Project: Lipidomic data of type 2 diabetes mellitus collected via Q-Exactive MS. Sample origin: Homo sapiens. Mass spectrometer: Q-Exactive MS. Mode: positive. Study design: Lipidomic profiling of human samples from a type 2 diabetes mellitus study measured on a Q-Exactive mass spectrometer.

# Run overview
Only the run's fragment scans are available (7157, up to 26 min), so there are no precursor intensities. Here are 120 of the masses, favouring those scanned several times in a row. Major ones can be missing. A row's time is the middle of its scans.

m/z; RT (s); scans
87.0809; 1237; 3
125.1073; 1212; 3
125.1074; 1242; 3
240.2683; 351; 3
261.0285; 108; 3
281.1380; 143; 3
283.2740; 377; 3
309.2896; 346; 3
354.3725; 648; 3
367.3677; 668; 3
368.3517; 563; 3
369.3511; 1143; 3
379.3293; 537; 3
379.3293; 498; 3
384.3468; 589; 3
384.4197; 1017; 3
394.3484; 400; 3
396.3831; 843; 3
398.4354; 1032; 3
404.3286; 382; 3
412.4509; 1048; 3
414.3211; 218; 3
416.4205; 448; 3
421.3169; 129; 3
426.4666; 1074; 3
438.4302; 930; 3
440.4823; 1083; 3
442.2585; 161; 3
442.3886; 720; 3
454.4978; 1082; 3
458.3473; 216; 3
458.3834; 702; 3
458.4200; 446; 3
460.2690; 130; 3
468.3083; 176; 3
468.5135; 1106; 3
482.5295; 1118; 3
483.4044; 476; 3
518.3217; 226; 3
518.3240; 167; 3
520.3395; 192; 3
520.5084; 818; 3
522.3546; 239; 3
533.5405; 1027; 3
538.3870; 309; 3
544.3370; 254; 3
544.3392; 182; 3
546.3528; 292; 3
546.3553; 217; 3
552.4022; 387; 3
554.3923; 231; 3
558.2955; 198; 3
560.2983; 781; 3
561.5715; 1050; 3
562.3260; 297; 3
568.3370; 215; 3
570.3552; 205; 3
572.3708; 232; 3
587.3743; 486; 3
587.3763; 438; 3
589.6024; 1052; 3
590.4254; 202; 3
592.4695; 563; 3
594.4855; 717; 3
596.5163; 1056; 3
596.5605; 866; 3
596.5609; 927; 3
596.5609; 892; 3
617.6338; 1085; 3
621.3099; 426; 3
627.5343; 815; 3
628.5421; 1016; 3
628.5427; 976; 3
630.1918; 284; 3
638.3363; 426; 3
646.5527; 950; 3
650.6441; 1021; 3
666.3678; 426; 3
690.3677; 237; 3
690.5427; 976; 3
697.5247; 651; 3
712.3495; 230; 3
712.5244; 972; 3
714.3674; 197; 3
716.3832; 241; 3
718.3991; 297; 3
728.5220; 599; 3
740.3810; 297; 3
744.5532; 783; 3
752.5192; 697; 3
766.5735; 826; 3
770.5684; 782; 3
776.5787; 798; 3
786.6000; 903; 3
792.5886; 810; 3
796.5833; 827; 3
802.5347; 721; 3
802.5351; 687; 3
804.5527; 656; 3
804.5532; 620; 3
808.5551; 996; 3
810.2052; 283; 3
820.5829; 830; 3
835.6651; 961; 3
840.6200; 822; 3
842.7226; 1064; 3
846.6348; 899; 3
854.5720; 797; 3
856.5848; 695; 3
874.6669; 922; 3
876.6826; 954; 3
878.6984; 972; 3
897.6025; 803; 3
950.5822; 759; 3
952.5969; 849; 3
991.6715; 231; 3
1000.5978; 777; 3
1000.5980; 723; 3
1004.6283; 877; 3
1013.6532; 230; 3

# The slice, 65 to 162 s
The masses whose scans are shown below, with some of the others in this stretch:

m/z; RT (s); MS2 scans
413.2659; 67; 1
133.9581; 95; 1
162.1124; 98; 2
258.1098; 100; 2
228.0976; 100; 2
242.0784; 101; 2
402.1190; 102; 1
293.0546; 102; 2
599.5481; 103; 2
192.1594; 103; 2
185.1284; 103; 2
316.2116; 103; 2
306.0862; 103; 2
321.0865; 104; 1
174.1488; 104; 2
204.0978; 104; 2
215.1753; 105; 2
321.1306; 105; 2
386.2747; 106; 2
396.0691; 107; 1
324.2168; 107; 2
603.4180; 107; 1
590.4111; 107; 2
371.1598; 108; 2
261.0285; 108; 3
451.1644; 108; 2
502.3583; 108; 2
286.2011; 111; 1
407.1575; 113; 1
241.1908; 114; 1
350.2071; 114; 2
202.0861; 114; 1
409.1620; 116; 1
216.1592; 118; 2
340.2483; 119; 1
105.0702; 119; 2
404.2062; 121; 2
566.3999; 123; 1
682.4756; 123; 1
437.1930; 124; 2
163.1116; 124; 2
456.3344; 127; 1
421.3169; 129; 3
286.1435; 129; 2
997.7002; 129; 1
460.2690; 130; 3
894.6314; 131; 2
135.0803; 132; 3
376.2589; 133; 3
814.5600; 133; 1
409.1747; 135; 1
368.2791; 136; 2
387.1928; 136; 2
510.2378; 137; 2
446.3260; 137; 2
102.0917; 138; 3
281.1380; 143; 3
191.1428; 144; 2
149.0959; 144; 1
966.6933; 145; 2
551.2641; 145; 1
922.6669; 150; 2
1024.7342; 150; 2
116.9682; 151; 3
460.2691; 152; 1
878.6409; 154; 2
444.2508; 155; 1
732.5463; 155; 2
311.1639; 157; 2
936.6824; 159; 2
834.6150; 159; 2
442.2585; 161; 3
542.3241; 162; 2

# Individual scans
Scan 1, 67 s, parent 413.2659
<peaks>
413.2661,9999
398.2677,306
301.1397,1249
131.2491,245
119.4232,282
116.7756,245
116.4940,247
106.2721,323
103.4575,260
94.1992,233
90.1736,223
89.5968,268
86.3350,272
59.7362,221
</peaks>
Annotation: Composition C24H38NaO4+; not identified further. A better scan would help confirm this.

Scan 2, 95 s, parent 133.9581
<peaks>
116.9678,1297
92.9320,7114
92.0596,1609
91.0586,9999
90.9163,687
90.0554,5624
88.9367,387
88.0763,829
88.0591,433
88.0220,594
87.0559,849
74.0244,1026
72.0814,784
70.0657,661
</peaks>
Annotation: Unassigned.

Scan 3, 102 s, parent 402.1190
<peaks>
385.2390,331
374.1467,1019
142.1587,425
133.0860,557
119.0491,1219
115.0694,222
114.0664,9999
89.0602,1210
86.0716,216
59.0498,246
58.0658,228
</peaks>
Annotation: Candidate ion formulas, none certain: C21H16N5O4+, score 0.21. Small ions: 133.0860 C6H13O3+, 114.0664 C4H8N3O+, 89.0602 C4H9O2+.

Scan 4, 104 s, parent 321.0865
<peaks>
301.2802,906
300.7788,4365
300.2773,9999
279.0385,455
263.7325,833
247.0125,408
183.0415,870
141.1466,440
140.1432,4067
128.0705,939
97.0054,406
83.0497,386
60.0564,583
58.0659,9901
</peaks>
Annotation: Small ions: 128.0705 C6H10NO2+.

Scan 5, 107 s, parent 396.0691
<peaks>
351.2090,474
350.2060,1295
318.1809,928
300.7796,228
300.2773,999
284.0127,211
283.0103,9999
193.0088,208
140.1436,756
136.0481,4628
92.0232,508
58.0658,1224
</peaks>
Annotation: Small ions: 140.1436 C9H18N+, 58.0658 C3H8N+.

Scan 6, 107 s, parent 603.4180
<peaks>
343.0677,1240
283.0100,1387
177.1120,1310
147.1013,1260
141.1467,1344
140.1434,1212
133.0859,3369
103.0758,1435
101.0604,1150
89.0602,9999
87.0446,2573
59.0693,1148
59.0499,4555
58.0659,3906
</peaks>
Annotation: Small ions: 140.1434 C9H18N+, 133.0859 C6H13O3+, 103.0758 C5H11O2+, 101.0604 C5H9O2+, 89.0602 C4H9O2+, 87.0446 C4H7O2+. Often a marker: 133.0859 (polyethylene glycol unit), 89.0602 (polyethylene glycol unit); isomers are possible.

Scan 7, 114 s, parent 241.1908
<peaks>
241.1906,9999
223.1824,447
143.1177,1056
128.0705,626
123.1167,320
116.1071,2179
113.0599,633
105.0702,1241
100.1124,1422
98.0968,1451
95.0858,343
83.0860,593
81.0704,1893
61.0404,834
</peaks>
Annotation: C13H25N2O2+; most likely C13H24N2O2 as [M+H]+. No structure assigned.
Chance of each structure for C13H24N2O2 [M+H]+: 1-cyclohexyl-3-(4-hydroxycyclohexyl)urea, O=C(NC1CCCCC1)NC1CCC(O)CC1, p=17% | not listed, p=83%
Peak assignments: 81.0704 = C6H9+ | 83.0860 = C6H11+ | 95.0858 = C7H11+ | 98.0968 = C6H12N+ | 100.1124 = C6H14N+ | 105.0702 = C8H9+ | 113.0599 = C6H9O2+ | 116.1071 = C6H14NO+ | 123.1167 = C9H15+ | 128.0705 = C6H10NO2+ | 143.1177 = C7H15N2O+ | 241.1906 = precursor

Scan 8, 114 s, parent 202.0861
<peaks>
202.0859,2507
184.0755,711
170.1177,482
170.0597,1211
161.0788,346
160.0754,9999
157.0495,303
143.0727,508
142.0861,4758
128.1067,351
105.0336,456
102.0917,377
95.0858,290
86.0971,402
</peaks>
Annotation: Tentative composition C12H12NO2+.
Peak assignments: 105.0336 = C7H5O+ | 160.0754 = C10H10NO+ | 170.0597 = C11H8NO+ | 184.0755 = C12H10NO+ | 202.0859 = precursor

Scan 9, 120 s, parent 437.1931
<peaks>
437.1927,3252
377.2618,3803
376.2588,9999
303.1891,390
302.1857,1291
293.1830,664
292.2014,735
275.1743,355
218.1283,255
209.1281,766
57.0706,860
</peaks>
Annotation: Tentative composition C24H30NaO6+. Another ion of the same compound would help confirm this. Much of the strong signal is not assigned to this ion.

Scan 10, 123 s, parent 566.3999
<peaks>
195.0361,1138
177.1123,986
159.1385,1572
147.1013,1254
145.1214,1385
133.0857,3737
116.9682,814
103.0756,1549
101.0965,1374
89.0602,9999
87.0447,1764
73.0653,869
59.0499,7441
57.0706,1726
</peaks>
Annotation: Small ions: 159.1385 C9H19O2+, 103.0756 C5H11O2+, 101.0965 C6H13O+, 89.0602 C4H9O2+, 87.0447 C4H7O2+, 73.0653 C4H9O+, 57.0706 C4H9+. Often a marker: 89.0602 (polyethylene glycol unit); isomers are possible.

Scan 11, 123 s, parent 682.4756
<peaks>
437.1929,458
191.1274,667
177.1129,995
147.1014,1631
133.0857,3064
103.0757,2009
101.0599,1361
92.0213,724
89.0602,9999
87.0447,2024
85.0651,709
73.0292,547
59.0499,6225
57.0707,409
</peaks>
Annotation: Small ions: 147.1014 C7H15O3+, 103.0757 C5H11O2+, 101.0599 C5H9O2+, 89.0602 C4H9O2+, 87.0447 C4H7O2+, 85.0651 C5H9O+. Often a marker: 89.0602 (polyethylene glycol unit); isomers are possible.

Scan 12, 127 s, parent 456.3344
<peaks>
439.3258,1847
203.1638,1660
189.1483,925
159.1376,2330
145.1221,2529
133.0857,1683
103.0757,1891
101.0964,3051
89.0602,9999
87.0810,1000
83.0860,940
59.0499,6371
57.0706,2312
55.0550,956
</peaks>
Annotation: Small ions: 103.0757 C5H11O2+, 101.0964 C6H13O+, 89.0602 C4H9O2+, 87.0810 C5H11O+, 83.0860 C6H11+. Often a marker: 89.0602 (polyethylene glycol unit); isomers are possible.

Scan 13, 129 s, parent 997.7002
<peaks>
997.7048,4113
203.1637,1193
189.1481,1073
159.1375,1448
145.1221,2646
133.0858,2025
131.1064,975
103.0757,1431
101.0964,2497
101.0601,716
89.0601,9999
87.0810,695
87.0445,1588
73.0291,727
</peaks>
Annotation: Small ions: 133.0858 C6H13O3+, 103.0757 C5H11O2+, 101.0964 C6H13O+, 101.0601 C5H9O2+, 89.0601 C4H9O2+, 87.0810 C5H11O+, 87.0445 C4H7O2+, 73.0291 C3H5O2+. Often a marker: 133.0858 (polyethylene glycol unit), 89.0601 (polyethylene glycol unit); isomers are possible.

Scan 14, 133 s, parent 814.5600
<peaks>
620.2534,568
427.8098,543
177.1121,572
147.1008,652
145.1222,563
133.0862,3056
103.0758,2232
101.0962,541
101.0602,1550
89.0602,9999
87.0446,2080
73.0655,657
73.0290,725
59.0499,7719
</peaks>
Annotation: Small ions: 145.1222 C8H17O2+, 133.0862 C6H13O3+, 103.0758 C5H11O2+, 101.0962 C6H13O+, 101.0602 C5H9O2+, 89.0602 C4H9O2+, 87.0446 C4H7O2+, 73.0655 C4H9O+, 73.0290 C3H5O2+. Often a marker: 133.0862 (polyethylene glycol unit), 89.0602 (polyethylene glycol unit); isomers are possible.

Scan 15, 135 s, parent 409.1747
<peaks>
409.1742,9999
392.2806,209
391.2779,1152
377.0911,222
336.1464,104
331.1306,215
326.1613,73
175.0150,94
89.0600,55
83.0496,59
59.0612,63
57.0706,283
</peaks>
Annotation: Small ions: 83.0496 C5H7O+, 57.0706 C4H9+.

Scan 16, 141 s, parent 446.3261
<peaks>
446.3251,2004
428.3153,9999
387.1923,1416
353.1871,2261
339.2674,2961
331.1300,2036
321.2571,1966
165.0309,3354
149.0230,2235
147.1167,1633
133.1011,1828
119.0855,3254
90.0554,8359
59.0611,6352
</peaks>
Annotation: Composition C27H44NO4+; not identified further.

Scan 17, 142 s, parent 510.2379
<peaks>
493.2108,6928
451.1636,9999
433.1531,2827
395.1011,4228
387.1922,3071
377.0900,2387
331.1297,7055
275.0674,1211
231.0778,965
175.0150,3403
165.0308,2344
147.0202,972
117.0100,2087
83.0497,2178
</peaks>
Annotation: C22H42NO8P2+; most likely C22H38O8P2 as [M+NH4]+. No structure assigned.

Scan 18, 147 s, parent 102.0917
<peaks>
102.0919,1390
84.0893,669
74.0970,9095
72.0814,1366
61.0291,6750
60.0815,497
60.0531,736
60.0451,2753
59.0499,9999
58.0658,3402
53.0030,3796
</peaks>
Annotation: Tentative composition C5H12NO+.
Peak assignments: 58.0658 = C3H8N+ | 59.0499 = C3H7O+ | 60.0451 = C2H6NO+ | 60.0815 = C3H10N+ | 72.0814 = C4H10N+ | 74.0970 = C4H12N+ | 102.0919 = precursor

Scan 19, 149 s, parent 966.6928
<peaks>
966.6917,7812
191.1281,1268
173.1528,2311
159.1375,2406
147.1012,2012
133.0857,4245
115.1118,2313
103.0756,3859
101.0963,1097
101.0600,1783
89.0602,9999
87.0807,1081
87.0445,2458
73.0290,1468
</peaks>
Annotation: Tentative composition C47H100NO18+. This spectrum alone may not be enough to confirm it.
Chance of each structure for C47H96O18 [M+NH4]+: CCCCCCCCCCCCCOCCOCCOCCOCCOCCOCCOCCOCCOCCOCCOCCOCCOCCOCCOCCOCCOCCO, p=13% | CC(C)CCCCCCCCCCOCCOCCOCCOCCOCCOCCOCCOCCOCCOCCOCCOCCOCCOCCOCCOCCOCCO, p=5% | not listed, p=82%
Peak assignments: 73.0290 = C3H5O2+ | 87.0445 = C4H7O2+ | 87.0807 = C5H11O+ | 89.0602 = C4H9O2+ | 101.0600 = C5H9O2+ | 101.0963 = C6H13O+ | 103.0756 = C5H11O2+ | 115.1118 = C7H15O+ | 133.0857 = C6H13O3+ | 147.1012 = C7H15O3+ | 159.1375 = C9H19O2+ | 191.1281 = C9H19O4+ | 966.6917 = precursor

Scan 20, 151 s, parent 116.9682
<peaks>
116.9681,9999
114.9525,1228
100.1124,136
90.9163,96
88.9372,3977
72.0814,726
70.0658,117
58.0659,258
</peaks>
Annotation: Reads as inorganic or metal-containing ion.

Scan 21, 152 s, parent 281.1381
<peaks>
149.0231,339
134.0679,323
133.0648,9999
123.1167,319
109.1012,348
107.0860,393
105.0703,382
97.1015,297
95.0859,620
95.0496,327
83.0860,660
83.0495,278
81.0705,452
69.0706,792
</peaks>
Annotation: C15H21O5+; most likely C15H20O5 as [M+H]+. No structure assigned.
Peak assignments: 69.0706 = C5H9+ | 81.0705 = C6H9+ | 83.0860 = C6H11+ | 95.0859 = C7H11+ | 133.0648 = C9H9O+

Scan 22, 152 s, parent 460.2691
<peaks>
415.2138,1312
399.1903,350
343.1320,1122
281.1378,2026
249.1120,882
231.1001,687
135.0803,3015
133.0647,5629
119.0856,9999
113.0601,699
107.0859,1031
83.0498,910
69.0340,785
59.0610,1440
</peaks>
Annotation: C26H38NO6+; most likely C26H34O6 as [M+NH4]+. No structure assigned. A better scan would help confirm this.
Peak assignments: 69.0340 = C4H5O+ | 83.0498 = C5H7O+ | 107.0859 = C8H11+ | 113.0601 = C6H9O2+ | 119.0856 = C9H11+ | 133.0647 = C9H9O+ | 135.0803 = C9H11O+ | 249.1120 = C14H17O4+ | 415.2138 = C24H31O6+

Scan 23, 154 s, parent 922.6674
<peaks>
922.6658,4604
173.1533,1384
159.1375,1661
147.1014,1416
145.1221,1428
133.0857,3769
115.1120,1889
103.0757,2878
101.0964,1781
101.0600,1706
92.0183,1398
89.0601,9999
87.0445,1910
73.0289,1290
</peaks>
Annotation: Tentative composition C45H96NO17+.
Peak assignments: 73.0289 = C3H5O2+ | 87.0445 = C4H7O2+ | 89.0601 = C4H9O2+ | 101.0600 = C5H9O2+ | 101.0964 = C6H13O+ | 103.0757 = C5H11O2+ | 115.1120 = C7H15O+ | 133.0857 = C6H13O3+ | 145.1221 = C8H17O2+ | 147.1014 = C7H15O3+ | 159.1375 = C9H19O2+ | 173.1533 = C10H21O2+ | 922.6658 = precursor

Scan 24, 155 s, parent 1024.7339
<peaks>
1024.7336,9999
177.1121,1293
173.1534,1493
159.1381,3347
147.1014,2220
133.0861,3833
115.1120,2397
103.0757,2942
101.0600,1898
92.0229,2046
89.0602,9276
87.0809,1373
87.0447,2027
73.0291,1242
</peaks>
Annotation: Small ions: 159.1381 C9H19O2+, 147.1014 C7H15O3+, 133.0861 C6H13O3+, 115.1120 C7H15O+, 103.0757 C5H11O2+, 101.0600 C5H9O2+, 89.0602 C4H9O2+, 87.0809 C5H11O+, 87.0447 C4H7O2+, 73.0291 C3H5O2+. Often a marker: 133.0861 (polyethylene glycol unit), 89.0602 (polyethylene glycol unit); isomers are possible.

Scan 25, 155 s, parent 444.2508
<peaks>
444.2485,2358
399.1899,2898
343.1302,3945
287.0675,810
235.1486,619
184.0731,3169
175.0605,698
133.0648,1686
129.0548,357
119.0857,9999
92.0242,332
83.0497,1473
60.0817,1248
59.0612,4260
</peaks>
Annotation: Small ions: 119.0857 C9H11+, 83.0497 C5H7O+.

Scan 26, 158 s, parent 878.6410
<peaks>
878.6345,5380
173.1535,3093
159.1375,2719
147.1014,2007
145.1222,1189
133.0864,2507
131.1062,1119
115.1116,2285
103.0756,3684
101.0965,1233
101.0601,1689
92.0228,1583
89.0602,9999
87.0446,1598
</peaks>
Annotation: Small ions: 147.1014 C7H15O3+, 133.0864 C6H13O3+, 115.1116 C7H15O+, 103.0756 C5H11O2+, 101.0965 C6H13O+, 101.0601 C5H9O2+, 89.0602 C4H9O2+, 87.0446 C4H7O2+. Often a marker: 133.0864 (polyethylene glycol unit), 89.0602 (polyethylene glycol unit); isomers are possible.

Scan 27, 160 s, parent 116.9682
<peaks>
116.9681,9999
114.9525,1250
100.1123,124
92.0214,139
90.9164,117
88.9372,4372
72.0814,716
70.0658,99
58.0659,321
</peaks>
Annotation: Reads as inorganic or metal-containing ion.

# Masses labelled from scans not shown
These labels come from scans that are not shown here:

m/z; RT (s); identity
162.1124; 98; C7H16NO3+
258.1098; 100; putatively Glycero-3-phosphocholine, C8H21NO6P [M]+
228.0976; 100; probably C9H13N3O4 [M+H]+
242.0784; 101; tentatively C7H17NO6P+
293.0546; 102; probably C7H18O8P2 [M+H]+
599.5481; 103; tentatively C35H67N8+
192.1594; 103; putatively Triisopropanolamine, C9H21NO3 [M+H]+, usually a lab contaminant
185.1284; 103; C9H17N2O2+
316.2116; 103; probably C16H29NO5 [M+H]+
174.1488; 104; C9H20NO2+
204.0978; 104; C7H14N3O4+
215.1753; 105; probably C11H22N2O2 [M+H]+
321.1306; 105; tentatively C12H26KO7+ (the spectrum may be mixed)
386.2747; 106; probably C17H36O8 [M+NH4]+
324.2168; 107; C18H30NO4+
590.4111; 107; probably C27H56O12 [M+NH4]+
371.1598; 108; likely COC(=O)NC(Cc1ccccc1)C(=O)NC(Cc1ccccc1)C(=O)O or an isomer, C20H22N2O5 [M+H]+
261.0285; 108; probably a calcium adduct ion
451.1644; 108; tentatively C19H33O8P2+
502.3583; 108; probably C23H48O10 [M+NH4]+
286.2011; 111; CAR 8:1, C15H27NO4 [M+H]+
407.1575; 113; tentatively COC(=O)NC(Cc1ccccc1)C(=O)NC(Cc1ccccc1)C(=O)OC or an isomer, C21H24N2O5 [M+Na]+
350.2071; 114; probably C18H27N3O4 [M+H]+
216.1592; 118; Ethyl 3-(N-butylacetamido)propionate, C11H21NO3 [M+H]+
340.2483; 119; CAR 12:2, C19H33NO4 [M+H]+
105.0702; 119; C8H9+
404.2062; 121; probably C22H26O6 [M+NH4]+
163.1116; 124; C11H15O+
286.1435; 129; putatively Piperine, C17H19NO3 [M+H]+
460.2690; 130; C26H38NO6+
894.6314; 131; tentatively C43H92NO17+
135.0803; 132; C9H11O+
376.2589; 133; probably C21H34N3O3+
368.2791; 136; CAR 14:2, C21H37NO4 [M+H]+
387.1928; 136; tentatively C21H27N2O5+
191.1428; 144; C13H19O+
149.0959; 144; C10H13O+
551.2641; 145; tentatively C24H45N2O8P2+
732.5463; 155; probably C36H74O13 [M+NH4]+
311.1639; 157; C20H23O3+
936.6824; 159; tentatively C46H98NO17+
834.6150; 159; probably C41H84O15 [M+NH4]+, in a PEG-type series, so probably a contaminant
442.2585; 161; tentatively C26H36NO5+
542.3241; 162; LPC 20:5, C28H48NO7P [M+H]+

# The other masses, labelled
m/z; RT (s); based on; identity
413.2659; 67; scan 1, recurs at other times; probably C24H38NaO4+ (perhaps background, or a peak's tail)
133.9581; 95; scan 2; unlabelled
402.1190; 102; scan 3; unlabelled
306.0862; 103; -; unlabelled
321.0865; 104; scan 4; unlabelled
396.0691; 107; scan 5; unlabelled
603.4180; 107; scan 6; unlabelled
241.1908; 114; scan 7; probably C13H24N2O2 [M+H]+
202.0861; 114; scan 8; tentatively C12H12NO2+
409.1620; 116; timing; probably [M+Na]+ of the molecule that gives 404.2062 (C22H26O6)
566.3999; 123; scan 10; unlabelled
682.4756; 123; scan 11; unlabelled
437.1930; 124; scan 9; tentatively C24H30NaO6+ (the spectrum may be mixed)
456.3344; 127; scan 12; unlabelled
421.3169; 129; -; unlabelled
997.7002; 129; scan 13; unlabelled
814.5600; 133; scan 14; unlabelled
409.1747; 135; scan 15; unlabelled
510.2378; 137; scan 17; probably C22H38O8P2 [M+NH4]+
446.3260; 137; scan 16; probably C27H44NO4+
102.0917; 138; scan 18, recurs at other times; tentatively C5H12NO+ (perhaps background, or a peak's tail)
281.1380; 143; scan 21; probably C15H20O5 [M+H]+
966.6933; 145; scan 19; tentatively C47H100NO18+, in a PEG-type series, so probably a contaminant
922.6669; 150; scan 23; tentatively C45H96NO17+, in a PEG-type series, so probably a contaminant
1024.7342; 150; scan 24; unlabelled
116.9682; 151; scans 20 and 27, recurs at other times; probably an inorganic or metal-containing ion (perhaps background, or a peak's tail)
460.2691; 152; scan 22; probably C26H34O6 [M+NH4]+
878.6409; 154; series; probably an ethoxylated polymer, one of a series 44.026 Da apart in neutral mass
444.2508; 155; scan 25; unlabelled

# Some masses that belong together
- At 121 s, 2 masses probably come from one molecule, C22H26O6: 404.2062 [M+NH4]+ and 409.1620 [M+Na]+.